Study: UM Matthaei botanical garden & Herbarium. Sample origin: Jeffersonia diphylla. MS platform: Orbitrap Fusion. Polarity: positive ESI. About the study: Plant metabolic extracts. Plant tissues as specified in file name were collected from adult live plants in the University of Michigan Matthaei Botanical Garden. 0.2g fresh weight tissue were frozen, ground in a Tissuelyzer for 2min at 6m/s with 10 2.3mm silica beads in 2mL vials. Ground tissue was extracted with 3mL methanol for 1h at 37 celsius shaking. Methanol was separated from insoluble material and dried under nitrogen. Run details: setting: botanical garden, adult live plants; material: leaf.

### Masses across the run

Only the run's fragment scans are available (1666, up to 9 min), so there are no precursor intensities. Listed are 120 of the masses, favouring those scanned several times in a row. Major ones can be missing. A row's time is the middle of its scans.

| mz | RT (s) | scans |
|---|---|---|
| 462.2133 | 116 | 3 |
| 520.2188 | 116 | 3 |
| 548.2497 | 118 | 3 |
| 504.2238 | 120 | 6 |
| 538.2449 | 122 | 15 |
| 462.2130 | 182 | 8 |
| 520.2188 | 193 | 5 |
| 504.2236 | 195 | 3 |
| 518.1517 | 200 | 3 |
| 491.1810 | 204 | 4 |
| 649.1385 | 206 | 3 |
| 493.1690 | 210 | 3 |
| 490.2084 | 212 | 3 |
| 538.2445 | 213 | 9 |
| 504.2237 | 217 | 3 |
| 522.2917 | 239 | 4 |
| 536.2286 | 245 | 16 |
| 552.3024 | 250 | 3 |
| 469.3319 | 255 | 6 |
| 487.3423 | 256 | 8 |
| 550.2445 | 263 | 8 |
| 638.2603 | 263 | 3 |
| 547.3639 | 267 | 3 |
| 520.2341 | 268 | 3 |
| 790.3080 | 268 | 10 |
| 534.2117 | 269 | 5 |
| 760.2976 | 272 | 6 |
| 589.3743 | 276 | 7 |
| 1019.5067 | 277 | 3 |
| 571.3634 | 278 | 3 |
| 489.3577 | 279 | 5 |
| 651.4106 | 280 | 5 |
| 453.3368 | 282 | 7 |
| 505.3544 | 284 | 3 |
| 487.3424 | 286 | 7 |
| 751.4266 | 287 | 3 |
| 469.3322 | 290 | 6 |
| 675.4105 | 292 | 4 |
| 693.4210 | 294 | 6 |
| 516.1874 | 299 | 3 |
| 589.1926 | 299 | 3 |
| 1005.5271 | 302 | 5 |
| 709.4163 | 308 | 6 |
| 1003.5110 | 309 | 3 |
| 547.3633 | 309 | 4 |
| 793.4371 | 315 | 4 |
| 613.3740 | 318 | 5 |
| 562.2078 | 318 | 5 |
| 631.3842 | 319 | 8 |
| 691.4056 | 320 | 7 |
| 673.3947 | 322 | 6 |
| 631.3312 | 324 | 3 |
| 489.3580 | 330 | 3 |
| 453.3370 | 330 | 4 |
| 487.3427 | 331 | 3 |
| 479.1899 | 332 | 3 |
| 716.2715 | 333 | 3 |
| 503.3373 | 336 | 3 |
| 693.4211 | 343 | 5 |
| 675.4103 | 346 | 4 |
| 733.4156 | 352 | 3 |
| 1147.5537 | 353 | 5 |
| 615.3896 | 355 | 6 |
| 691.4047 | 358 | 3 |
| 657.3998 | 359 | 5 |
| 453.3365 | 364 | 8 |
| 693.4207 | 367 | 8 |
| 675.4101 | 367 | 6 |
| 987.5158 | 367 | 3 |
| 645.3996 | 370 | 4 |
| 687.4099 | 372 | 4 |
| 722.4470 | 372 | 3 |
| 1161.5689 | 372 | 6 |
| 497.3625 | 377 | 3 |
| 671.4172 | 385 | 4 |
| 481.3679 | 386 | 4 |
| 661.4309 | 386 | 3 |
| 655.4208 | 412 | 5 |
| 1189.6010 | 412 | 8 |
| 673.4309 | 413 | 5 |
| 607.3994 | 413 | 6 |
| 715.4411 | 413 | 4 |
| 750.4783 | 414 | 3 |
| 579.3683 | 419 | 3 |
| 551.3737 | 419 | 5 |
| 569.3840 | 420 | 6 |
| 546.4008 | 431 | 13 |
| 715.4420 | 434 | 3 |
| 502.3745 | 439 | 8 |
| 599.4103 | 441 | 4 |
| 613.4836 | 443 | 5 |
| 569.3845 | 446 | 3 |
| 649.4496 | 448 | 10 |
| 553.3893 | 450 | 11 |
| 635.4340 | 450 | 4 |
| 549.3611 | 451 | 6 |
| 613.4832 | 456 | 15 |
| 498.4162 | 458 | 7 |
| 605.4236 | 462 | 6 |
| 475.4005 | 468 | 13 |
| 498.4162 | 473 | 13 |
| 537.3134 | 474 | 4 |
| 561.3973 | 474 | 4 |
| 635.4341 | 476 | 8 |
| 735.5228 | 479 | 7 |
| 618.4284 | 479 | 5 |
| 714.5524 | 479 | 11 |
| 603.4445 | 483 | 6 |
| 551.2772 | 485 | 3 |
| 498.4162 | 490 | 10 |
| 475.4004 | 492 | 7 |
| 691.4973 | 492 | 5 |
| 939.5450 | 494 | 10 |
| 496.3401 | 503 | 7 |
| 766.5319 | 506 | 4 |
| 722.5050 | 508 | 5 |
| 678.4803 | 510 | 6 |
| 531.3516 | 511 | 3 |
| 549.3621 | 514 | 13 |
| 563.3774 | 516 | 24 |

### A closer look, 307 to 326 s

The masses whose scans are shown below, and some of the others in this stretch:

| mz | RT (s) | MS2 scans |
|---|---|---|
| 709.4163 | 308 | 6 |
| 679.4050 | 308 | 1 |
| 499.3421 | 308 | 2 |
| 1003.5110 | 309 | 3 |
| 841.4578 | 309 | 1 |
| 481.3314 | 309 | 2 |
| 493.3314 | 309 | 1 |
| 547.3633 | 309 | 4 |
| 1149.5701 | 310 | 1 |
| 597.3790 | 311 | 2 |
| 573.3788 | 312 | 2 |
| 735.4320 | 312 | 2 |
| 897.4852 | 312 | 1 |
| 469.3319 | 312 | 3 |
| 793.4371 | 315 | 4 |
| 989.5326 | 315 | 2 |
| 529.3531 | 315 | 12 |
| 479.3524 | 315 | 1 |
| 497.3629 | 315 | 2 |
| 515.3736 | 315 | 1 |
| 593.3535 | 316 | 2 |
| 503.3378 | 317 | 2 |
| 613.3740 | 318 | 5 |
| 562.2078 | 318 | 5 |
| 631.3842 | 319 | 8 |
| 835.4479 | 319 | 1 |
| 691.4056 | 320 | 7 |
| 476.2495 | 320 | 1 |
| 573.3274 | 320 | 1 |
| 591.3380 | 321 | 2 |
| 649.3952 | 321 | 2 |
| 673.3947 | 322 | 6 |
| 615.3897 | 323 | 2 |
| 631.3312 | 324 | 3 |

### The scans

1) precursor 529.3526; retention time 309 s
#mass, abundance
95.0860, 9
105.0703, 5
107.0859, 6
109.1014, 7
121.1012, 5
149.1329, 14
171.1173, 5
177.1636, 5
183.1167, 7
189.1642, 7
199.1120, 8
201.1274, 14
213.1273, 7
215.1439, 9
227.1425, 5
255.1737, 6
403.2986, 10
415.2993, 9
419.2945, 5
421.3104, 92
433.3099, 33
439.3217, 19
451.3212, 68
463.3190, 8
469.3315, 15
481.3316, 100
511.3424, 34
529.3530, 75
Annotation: Ion formula C32H49O6+; adduct and structure open. Confidence 1.00.
Peaks: 529.3530 = C32H49O6+ precursor; 511.3424 = C32H47O5+ loss of H2O; 481.3316 = C31H45O4+ loss of CH4O2; 469.3315 = C30H45O4+ loss of C2H4O2; 463.3190 = C31H43O3+; 451.3212 = C30H43O3+ loss of C2H6O3; 439.3217 = C29H43O3+ loss of C3H6O3; 433.3099 = C30H41O2+; 421.3104 = C29H41O2+; 419.2945 = C29H39O2+; 415.2993 = C30H39O+; 403.2986 = C29H39O+; 255.1737 = C18H23O+; 227.1425 = C16H19O+; 215.1439 = C15H19O+; 213.1273 = C15H17O+; 201.1274 = C14H17O+; 199.1120 = C14H15O+; 183.1167 = C14H15+; 177.1636 = C13H21+; 171.1173 = C13H15+; 109.1014 = C8H13+; 107.0859 = C8H11+; 105.0703 = C8H9+; 95.0860 = C7H11+

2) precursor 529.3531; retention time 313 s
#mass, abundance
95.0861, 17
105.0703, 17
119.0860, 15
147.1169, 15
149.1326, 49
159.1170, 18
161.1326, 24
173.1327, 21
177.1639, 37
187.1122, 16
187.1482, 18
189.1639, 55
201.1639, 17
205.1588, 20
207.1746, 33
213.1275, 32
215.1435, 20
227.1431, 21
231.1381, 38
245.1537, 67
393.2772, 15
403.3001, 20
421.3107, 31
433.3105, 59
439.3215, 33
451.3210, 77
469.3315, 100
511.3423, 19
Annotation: Ion formula C32H49O6+; adduct and structure open. Confidence 1.00.
Peaks: 511.3423 = C32H47O5+ loss of H2O; 469.3315 = C30H45O4+ loss of C2H4O2; 451.3210 = C30H43O3+ loss of C2H6O3; 439.3215 = C29H43O3+ loss of C3H6O3; 433.3105 = C30H41O2+; 421.3107 = C29H41O2+; 403.3001 = C29H39O+; 393.2772 = C27H37O2+; 245.1537 = C16H21O2+; 231.1381 = C15H19O2+; 227.1431 = C16H19O+; 215.1435 = C15H19O+; 213.1275 = C15H17O+; 207.1746 = C14H23O+; 187.1122 = C13H15O+; 177.1639 = C13H21+; 119.0860 = C9H11+; 105.0703 = C8H9+; 95.0861 = C7H11+

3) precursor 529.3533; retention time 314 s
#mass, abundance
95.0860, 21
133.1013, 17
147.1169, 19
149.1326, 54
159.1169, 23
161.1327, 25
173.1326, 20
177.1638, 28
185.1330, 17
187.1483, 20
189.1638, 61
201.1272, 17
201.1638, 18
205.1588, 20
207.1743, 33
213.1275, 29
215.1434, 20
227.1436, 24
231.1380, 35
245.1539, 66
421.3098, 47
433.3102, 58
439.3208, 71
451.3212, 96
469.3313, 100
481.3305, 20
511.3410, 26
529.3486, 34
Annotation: Ion formula C32H49O6+; adduct and structure open. Confidence 1.00.
Peaks: 529.3486 = C32H49O6+ precursor; 511.3410 = C32H47O5+ loss of H2O; 481.3305 = C31H45O4+ loss of CH4O2; 469.3313 = C30H45O4+ loss of C2H4O2; 451.3212 = C30H43O3+ loss of C2H6O3; 439.3208 = C29H43O3+ loss of C3H6O3; 433.3102 = C30H41O2+; 421.3098 = C29H41O2+; 245.1539 = C16H21O2+; 231.1380 = C15H19O2+; 227.1436 = C16H19O+; 215.1434 = C15H19O+; 213.1275 = C15H17O+; 207.1743 = C14H23O+; 201.1272 = C14H17O+; 185.1330 = C14H17+; 177.1638 = C13H21+; 95.0860 = C7H11+

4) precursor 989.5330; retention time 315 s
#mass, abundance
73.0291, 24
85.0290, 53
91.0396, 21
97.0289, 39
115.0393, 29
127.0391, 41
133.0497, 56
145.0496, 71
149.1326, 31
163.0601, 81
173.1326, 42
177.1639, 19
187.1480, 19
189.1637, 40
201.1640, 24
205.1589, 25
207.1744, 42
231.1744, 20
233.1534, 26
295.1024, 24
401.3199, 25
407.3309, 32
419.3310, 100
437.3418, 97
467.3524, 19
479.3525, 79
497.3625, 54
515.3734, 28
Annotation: Ion formula C49H81O20+; adduct and structure open. Confidence 1.00. Likely class: Prenol lipids.
Peaks: 515.3734 = C32H51O5+; 497.3625 = C32H49O4+; 479.3525 = C32H47O3+; 467.3524 = C31H47O3+; 437.3418 = C30H45O2+; 419.3310 = C30H43O+; 407.3309 = C29H43O+; 401.3199 = C30H41+; 295.1024 = C11H19O9+; 233.1534 = C15H21O2+; 231.1744 = C16H23O+; 207.1744 = C14H23O+; 177.1639 = C13H21+; 163.0601 = C6H11O5+; 145.0496 = C6H9O4+; 133.0497 = C5H9O4+; 127.0391 = C6H7O3+; 115.0393 = C5H7O3+; 97.0289 = C5H5O2+; 91.0396 = C3H7O3+; 85.0290 = C4H5O2+; 73.0291 = C3H5O2+

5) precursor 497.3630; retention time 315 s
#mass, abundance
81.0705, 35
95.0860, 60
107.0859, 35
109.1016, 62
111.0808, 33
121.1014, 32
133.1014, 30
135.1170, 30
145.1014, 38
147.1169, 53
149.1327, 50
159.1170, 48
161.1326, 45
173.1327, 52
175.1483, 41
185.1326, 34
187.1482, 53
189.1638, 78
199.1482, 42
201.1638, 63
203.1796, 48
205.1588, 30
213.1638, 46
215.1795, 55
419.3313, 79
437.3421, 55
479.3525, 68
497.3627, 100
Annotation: Ion formula C32H49O4+; adduct and structure open. Confidence 1.00.
Peaks: 497.3627 = C32H49O4+ precursor; 479.3525 = C32H47O3+ loss of H2O; 437.3421 = C30H45O2+ loss of C2H4O2; 419.3313 = C30H43O+ loss of C2H6O3; 215.1795 = C16H23+; 213.1638 = C16H21+; 203.1796 = C15H23+; 199.1482 = C15H19+; 185.1326 = C14H17+; 175.1483 = C13H19+; 145.1014 = C11H13+; 135.1170 = C10H15+; 111.0808 = C7H11O+; 109.1016 = C8H13+; 107.0859 = C8H11+; 95.0860 = C7H11+; 81.0705 = C6H9+

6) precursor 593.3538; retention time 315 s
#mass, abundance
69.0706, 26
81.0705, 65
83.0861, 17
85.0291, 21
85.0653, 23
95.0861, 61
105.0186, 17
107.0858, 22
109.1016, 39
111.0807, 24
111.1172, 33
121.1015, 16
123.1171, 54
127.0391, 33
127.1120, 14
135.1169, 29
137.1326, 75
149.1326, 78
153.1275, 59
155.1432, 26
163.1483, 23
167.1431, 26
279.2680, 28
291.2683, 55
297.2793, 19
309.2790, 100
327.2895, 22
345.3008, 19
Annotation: Ion formula probably C29H53O12+. Confidence 0.59.
Peaks: 345.3008 = C20H41O4+; 327.2895 = C20H39O3+; 309.2790 = C20H37O2+; 297.2793 = C19H37O2+; 291.2683 = C20H35O+; 279.2680 = C19H35O+; 167.1431 = C11H19O+; 163.1483 = C12H19+; 155.1432 = C10H19O+; 153.1275 = C10H17O+; 137.1326 = C10H17+; 135.1169 = C10H15+; 127.1120 = C8H15O+; 127.0391 = C6H7O3+; 123.1171 = C9H15+; 111.1172 = C8H15+; 111.0807 = C7H11O+; 109.1016 = C8H13+; 107.0858 = C8H11+; 105.0186 = C3H5O4+; 95.0861 = C7H11+; 85.0653 = C5H9O+; 85.0291 = C4H5O2+; 83.0861 = C6H11+; 81.0705 = C6H9+; 69.0706 = C5H9+

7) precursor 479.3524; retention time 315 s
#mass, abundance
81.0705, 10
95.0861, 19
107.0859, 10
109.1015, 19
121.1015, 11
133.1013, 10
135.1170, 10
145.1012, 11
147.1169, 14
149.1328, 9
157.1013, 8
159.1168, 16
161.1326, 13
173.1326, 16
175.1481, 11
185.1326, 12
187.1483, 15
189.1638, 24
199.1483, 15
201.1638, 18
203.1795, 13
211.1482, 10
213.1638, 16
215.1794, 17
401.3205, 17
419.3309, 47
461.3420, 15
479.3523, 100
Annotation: Ion formula C32H47O3+; adduct and structure open. Confidence 1.00. Likely class: Prenol lipids.
Peaks: 479.3523 = C32H47O3+ precursor; 461.3420 = C32H45O2+ loss of H2O; 419.3309 = C30H43O+ loss of C2H4O2; 401.3205 = C30H41+ loss of C2H6O3; 215.1794 = C16H23+; 213.1638 = C16H21+; 211.1482 = C16H19+; 203.1795 = C15H23+; 199.1483 = C15H19+; 185.1326 = C14H17+; 175.1481 = C13H19+; 157.1013 = C12H13+; 145.1012 = C11H13+; 135.1170 = C10H15+; 109.1015 = C8H13+; 107.0859 = C8H11+; 95.0861 = C7H11+; 81.0705 = C6H9+

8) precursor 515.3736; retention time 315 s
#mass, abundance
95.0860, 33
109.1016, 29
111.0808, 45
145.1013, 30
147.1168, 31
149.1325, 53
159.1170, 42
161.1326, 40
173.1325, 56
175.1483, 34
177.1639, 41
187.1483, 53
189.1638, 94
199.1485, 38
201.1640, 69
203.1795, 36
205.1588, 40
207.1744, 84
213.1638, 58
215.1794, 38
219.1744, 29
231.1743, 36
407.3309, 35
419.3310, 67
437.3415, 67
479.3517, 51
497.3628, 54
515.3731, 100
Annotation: Ion formula C32H51O5+; adduct and structure open. Confidence 1.00. Likely class: Prenol lipids.
Peaks: 515.3731 = C32H51O5+ precursor; 497.3628 = C32H49O4+ loss of H2O; 479.3517 = C32H47O3+ loss of 2 H2O; 437.3415 = C30H45O2+ loss of C2H6O3; 419.3310 = C30H43O+; 407.3309 = C29H43O+; 231.1743 = C16H23O+; 219.1744 = C15H23O+; 215.1794 = C16H23+; 213.1638 = C16H21+; 207.1744 = C14H23O+; 203.1795 = C15H23+; 199.1485 = C15H19+; 177.1639 = C13H21+; 175.1483 = C13H19+; 145.1013 = C11H13+; 111.0808 = C7H11O+; 109.1016 = C8H13+; 95.0860 = C7H11+

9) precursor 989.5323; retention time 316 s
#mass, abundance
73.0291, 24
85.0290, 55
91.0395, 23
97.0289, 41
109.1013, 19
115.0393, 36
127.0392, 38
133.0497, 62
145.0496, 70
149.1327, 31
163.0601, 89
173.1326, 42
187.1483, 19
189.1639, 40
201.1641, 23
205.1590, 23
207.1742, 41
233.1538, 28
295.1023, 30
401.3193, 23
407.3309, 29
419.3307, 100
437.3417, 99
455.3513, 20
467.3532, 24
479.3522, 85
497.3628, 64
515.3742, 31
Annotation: Ion formula C49H81O20+; adduct and structure open. Confidence 1.00. Likely class: Prenol lipids.
Peaks: 515.3742 = C32H51O5+; 497.3628 = C32H49O4+; 479.3522 = C32H47O3+; 467.3532 = C31H47O3+; 455.3513 = C30H47O3+; 437.3417 = C30H45O2+; 419.3307 = C30H43O+; 407.3309 = C29H43O+; 401.3193 = C30H41+; 295.1023 = C11H19O9+; 233.1538 = C15H21O2+; 207.1742 = C14H23O+; 163.0601 = C6H11O5+; 145.0496 = C6H9O4+; 133.0497 = C5H9O4+; 127.0392 = C6H7O3+; 115.0393 = C5H7O3+; 109.1013 = C8H13+; 97.0289 = C5H5O2+; 91.0395 = C3H7O3+; 85.0290 = C4H5O2+; 73.0291 = C3H5O2+

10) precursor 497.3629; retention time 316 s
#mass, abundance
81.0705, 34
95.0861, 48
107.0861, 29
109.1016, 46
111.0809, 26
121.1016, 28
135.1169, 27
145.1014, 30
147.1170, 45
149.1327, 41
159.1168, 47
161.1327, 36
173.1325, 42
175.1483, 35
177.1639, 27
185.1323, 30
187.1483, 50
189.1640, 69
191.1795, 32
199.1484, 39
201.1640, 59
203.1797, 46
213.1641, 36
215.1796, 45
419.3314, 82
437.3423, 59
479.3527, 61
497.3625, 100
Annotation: Ion formula C32H49O4+; adduct and structure open. Confidence 1.00. Likely class: Prenol lipids.
Peaks: 497.3625 = C32H49O4+ precursor; 479.3527 = C32H47O3+ loss of H2O; 437.3423 = C30H45O2+ loss of C2H4O2; 419.3314 = C30H43O+ loss of C2H6O3; 215.1796 = C16H23+; 213.1641 = C16H21+; 203.1797 = C15H23+; 199.1484 = C15H19+; 191.1795 = C14H23+; 185.1323 = C14H17+; 177.1639 = C13H21+; 175.1483 = C13H19+; 145.1014 = C11H13+; 135.1169 = C10H15+; 111.0809 = C7H11O+; 109.1016 = C8H13+; 107.0861 = C8H11+; 95.0861 = C7H11+; 81.0705 = C6H9+

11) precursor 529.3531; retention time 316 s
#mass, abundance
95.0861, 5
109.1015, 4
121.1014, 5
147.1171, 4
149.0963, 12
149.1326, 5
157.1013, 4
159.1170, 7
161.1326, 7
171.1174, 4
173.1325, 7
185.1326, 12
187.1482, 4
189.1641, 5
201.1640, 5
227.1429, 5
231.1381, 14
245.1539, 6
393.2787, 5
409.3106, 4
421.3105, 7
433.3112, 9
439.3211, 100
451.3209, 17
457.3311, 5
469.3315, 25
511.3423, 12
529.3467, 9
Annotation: Ion formula C32H49O6+; adduct and structure open. Confidence 1.00.
Peaks: 529.3467 = C32H49O6+ precursor; 511.3423 = C32H47O5+ loss of H2O; 469.3315 = C30H45O4+ loss of C2H4O2; 457.3311 = C29H45O4+ loss of C3H4O2; 451.3209 = C30H43O3+ loss of C2H6O3; 439.3211 = C29H43O3+ loss of C3H6O3; 433.3112 = C30H41O2+; 421.3105 = C29H41O2+; 409.3106 = C28H41O2+; 393.2787 = C27H37O2+; 245.1539 = C16H21O2+; 231.1381 = C15H19O2+; 227.1429 = C16H19O+; 185.1326 = C14H17+; 171.1174 = C13H15+; 157.1013 = C12H13+; 149.0963 = C10H13O+; 109.1015 = C8H13+; 95.0861 = C7H11+

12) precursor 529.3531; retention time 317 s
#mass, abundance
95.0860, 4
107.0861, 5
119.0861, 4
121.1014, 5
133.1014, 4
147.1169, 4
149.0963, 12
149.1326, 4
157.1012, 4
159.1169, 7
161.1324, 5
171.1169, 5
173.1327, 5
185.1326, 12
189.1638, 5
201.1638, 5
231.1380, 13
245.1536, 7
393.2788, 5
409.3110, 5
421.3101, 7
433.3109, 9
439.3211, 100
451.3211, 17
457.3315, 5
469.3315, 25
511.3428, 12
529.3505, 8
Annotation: Ion formula C32H49O6+; adduct and structure open. Confidence 1.00.
Peaks: 529.3505 = C32H49O6+ precursor; 511.3428 = C32H47O5+ loss of H2O; 469.3315 = C30H45O4+ loss of C2H4O2; 457.3315 = C29H45O4+ loss of C3H4O2; 451.3211 = C30H43O3+ loss of C2H6O3; 439.3211 = C29H43O3+ loss of C3H6O3; 433.3109 = C30H41O2+; 421.3101 = C29H41O2+; 409.3110 = C28H41O2+; 393.2788 = C27H37O2+; 245.1536 = C16H21O2+; 231.1380 = C15H19O2+; 185.1326 = C14H17+; 171.1169 = C13H15+; 157.1012 = C12H13+; 149.0963 = C10H13O+; 119.0861 = C9H11+; 107.0861 = C8H11+; 95.0860 = C7H11+

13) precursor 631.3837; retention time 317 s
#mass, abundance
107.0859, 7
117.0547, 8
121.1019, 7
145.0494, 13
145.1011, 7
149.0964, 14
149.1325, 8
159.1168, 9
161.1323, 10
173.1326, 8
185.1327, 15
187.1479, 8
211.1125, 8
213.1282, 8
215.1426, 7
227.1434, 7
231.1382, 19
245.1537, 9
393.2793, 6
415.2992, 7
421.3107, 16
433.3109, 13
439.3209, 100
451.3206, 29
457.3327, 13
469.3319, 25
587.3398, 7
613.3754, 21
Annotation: Likely formula C36H54O9 ([M+H]+, ion C36H55O9+). Confidence 0.87.
Peaks: 613.3754 = C36H53O8+ loss of H2O; 469.3319 = C30H45O4+; 457.3327 = C29H45O4+; 451.3206 = C30H43O3+; 439.3209 = C29H43O3+; 433.3109 = C30H41O2+; 421.3107 = C29H41O2+; 393.2793 = C27H37O2+; 245.1537 = C16H21O2+; 231.1382 = C15H19O2+; 227.1434 = C16H19O+; 215.1426 = C15H19O+; 213.1282 = C15H17O+; 211.1125 = C15H15O+; 185.1327 = C14H17+; 149.0964 = C10H13O+; 145.1011 = C11H13+; 145.0494 = C6H9O4+; 117.0547 = C5H9O3+; 107.0859 = C8H11+

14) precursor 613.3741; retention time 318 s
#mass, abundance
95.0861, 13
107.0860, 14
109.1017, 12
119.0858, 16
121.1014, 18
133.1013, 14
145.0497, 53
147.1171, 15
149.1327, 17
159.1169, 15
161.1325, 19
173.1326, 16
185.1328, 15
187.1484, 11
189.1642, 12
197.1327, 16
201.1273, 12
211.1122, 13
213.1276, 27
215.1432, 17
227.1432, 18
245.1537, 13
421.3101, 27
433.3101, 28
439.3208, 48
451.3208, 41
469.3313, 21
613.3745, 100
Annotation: Appears at about the same time as scan 13, and together they fit one molecule, C36H54O9, as [M+H]+ there and [M+H-H2O]+ here. That would make the ion C36H53O8+.
Peaks: 613.3745 = C36H53O8+ precursor; 469.3313 = C30H45O4+; 451.3208 = C30H43O3+; 439.3208 = C29H43O3+; 433.3101 = C30H41O2+; 421.3101 = C29H41O2+; 245.1537 = C16H21O2+; 227.1432 = C16H19O+; 215.1432 = C15H19O+; 213.1276 = C15H17O+; 211.1122 = C15H15O+; 201.1273 = C14H17O+; 197.1327 = C15H17+; 185.1328 = C14H17+; 145.0497 = C6H9O4+; 119.0858 = C9H11+; 109.1017 = C8H13+; 107.0860 = C8H11+; 95.0861 = C7H11+

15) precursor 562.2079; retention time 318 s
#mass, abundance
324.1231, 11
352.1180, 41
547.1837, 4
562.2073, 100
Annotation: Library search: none. Tentative formulas, best first: C31H32NO9+, score 0.47.

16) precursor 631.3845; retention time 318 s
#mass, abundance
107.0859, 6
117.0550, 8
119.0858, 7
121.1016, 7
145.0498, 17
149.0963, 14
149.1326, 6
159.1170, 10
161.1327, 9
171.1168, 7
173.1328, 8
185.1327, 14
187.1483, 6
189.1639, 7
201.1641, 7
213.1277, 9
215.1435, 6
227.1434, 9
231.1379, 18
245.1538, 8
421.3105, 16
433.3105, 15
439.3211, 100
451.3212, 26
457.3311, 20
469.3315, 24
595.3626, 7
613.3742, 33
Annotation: Likely formula C36H54O9 ([M+H]+, ion C36H55O9+). Confidence 0.87.
Peaks: 613.3742 = C36H53O8+ loss of H2O; 595.3626 = C36H51O7+ loss of 2 H2O; 469.3315 = C30H45O4+; 457.3311 = C29H45O4+; 451.3212 = C30H43O3+; 439.3211 = C29H43O3+; 433.3105 = C30H41O2+; 421.3105 = C29H41O2+; 245.1538 = C16H21O2+; 231.1379 = C15H19O2+; 227.1434 = C16H19O+; 215.1435 = C15H19O+; 213.1277 = C15H17O+; 185.1327 = C14H17+; 171.1168 = C13H15+; 149.0963 = C10H13O+; 145.0498 = C6H9O4+; 119.0858 = C9H11+; 117.0550 = C5H9O3+; 107.0859 = C8H11+

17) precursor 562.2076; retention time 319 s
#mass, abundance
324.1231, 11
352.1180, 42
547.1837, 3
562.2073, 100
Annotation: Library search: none. Tentative formulas, best first: C31H32NO9+, score 0.59. Top candidate: [M+H]+ of C31H31NO9. Under C31H32NO9+: assigned product ions: 352.1180 C20H18NO5+, 324.1231 C19H18NO4+.

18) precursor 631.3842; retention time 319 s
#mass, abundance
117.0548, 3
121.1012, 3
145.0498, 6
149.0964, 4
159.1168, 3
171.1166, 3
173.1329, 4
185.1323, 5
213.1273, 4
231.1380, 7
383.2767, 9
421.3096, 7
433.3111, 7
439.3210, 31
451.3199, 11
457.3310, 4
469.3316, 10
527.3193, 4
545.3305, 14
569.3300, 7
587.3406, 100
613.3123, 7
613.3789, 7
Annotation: Likely formula C36H54O9 ([M+H]+, ion C36H55O9+).

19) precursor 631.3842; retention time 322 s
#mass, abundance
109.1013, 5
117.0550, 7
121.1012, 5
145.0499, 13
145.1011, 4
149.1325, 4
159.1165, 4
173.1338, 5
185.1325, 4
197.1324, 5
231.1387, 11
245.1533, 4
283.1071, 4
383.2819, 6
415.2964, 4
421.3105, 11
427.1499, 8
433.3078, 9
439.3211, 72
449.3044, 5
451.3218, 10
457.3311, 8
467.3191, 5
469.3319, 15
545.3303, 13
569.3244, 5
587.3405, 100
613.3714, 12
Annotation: Likely formula C36H54O9 ([M+H]+, ion C36H55O9+). Confidence 0.84.
Peaks: 613.3714 = C36H53O8+ loss of H2O; 469.3319 = C30H45O4+; 457.3311 = C29H45O4+; 451.3218 = C30H43O3+; 449.3044 = C30H41O3+; 439.3211 = C29H43O3+; 421.3105 = C29H41O2+; 245.1533 = C16H21O2+; 231.1387 = C15H19O2+; 197.1324 = C15H17+; 185.1325 = C14H17+; 145.1011 = C11H13+; 145.0499 = C6H9O4+; 117.0550 = C5H9O3+; 109.1013 = C8H13+

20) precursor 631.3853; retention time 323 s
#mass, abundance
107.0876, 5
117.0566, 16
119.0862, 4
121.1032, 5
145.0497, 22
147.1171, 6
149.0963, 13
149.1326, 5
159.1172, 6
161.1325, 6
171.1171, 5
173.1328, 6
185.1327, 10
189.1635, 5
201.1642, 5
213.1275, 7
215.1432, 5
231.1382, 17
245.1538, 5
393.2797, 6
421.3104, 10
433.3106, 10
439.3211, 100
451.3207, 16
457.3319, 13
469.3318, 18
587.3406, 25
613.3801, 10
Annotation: Likely formula C36H54O9 ([M+H]+, ion C36H55O9+). Confidence 0.87.
Peaks: 469.3318 = C30H45O4+; 457.3319 = C29H45O4+; 451.3207 = C30H43O3+; 439.3211 = C29H43O3+; 433.3106 = C30H41O2+; 421.3104 = C29H41O2+; 393.2797 = C27H37O2+; 245.1538 = C16H21O2+; 231.1382 = C15H19O2+; 215.1432 = C15H19O+; 213.1275 = C15H17O+; 185.1327 = C14H17+; 171.1171 = C13H15+; 149.0963 = C10H13O+; 145.0497 = C6H9O4+; 119.0862 = C9H11+

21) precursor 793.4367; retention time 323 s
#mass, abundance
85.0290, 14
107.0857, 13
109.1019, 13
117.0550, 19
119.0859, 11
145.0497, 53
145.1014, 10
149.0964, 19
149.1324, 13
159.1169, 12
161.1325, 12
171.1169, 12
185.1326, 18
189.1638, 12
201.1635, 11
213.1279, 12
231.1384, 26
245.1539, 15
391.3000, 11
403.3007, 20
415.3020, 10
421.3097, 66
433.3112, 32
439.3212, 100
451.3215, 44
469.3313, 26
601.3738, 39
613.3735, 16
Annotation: Ion formula C42H65O14+; adduct and structure open. Confidence 1.00.
Peaks: 613.3735 = C36H53O8+; 601.3738 = C35H53O8+; 469.3313 = C30H45O4+; 451.3215 = C30H43O3+; 439.3212 = C29H43O3+; 433.3112 = C30H41O2+; 421.3097 = C29H41O2+; 415.3020 = C30H39O+; 403.3007 = C29H39O+; 391.3000 = C28H39O+; 245.1539 = C16H21O2+; 231.1384 = C15H19O2+; 213.1279 = C15H17O+; 185.1326 = C14H17+; 171.1169 = C13H15+; 149.0964 = C10H13O+; 145.1014 = C11H13+; 145.0497 = C6H9O4+; 119.0859 = C9H11+; 117.0550 = C5H9O3+; 109.1019 = C8H13+; 107.0857 = C8H11+; 85.0290 = C4H5O2+

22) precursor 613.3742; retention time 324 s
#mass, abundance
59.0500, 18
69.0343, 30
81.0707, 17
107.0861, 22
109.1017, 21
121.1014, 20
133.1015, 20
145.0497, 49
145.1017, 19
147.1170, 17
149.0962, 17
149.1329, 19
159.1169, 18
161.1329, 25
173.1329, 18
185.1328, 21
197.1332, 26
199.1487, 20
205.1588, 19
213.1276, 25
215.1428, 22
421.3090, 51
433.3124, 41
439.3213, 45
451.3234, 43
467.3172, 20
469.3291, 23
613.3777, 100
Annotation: Elutes with scan 13, and together they fit one molecule, C36H54O9, as [M+H]+ there and [M+H-H2O]+ here. That would make the ion C36H53O8+.
Peaks: 613.3777 = C36H53O8+ precursor; 467.3172 = C30H43O4+; 451.3234 = C30H43O3+; 439.3213 = C29H43O3+; 433.3124 = C30H41O2+; 421.3090 = C29H41O2+; 215.1428 = C15H19O+; 213.1276 = C15H17O+; 199.1487 = C15H19+; 197.1332 = C15H17+; 185.1328 = C14H17+; 149.0962 = C10H13O+; 145.1017 = C11H13+; 145.0497 = C6H9O4+; 109.1017 = C8H13+; 107.0861 = C8H11+; 81.0707 = C6H9+; 69.0343 = C4H5O+; 59.0500 = C3H7O+

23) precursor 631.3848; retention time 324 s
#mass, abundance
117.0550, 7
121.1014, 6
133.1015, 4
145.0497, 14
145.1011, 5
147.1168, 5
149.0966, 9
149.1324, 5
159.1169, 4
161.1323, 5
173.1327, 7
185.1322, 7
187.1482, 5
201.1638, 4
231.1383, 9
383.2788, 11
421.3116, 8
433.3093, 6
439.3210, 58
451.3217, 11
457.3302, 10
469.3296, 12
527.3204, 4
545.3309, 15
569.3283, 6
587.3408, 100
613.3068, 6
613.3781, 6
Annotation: Likely formula C36H54O9 ([M+H]+, ion C36H55O9+). Confidence 0.84.
Peaks: 527.3204 = C28H47O9+; 469.3296 = C30H45O4+; 457.3302 = C29H45O4+; 451.3217 = C30H43O3+; 439.3210 = C29H43O3+; 433.3093 = C30H41O2+; 421.3116 = C29H41O2+; 383.2788 = C22H39O5+; 231.1383 = C15H19O2+; 185.1322 = C14H17+; 149.0966 = C10H13O+; 145.1011 = C11H13+; 145.0497 = C6H9O4+; 117.0550 = C5H9O3+

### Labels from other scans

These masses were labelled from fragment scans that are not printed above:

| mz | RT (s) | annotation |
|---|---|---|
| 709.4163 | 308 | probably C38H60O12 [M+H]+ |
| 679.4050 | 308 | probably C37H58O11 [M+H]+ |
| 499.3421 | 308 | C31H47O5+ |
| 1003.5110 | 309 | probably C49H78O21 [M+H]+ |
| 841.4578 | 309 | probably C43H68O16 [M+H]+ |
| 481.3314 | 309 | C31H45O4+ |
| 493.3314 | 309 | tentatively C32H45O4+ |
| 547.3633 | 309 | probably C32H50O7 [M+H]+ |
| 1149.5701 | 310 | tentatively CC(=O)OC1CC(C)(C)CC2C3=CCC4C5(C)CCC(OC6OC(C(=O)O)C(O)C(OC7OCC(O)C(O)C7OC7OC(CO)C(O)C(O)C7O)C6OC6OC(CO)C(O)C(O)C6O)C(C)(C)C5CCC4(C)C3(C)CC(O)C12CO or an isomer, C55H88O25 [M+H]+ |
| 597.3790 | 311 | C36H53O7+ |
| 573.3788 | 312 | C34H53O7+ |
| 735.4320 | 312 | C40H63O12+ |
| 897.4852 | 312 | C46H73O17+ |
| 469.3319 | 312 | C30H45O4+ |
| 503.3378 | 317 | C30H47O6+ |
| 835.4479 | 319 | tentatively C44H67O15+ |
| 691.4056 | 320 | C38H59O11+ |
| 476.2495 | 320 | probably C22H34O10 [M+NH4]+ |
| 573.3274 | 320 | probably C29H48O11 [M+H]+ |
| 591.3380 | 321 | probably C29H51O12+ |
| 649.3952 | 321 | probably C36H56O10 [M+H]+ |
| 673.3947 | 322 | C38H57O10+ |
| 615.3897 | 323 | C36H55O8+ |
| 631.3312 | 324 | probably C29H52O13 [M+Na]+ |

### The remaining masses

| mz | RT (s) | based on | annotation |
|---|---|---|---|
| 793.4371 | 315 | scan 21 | C42H65O14+ |
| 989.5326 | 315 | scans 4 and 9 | C49H81O20+ |
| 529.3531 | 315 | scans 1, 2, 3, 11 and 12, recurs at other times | C32H49O6+ (perhaps background, or a peak's tail) |
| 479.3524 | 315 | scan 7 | C32H47O3+ |
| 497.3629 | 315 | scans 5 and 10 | C32H49O4+ |
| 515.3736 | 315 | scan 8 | C32H51O5+ |
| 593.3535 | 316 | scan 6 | tentatively C29H53O12+ |
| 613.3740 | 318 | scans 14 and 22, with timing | probably [M+H-2H2O]+ of the molecule that gives 649.3952 (C36H56O10) |
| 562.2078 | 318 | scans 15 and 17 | unlabelled |
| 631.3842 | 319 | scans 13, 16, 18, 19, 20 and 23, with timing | probably [M+H-H2O]+ of the molecule that gives 649.3952 (C36H56O10) |

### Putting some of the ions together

- At 321 s, 3 masses probably come from one molecule, C36H56O10: 649.3952 [M+H]+, 631.3842 [M+H-H2O]+ and 613.3740 [M+H-2H2O]+.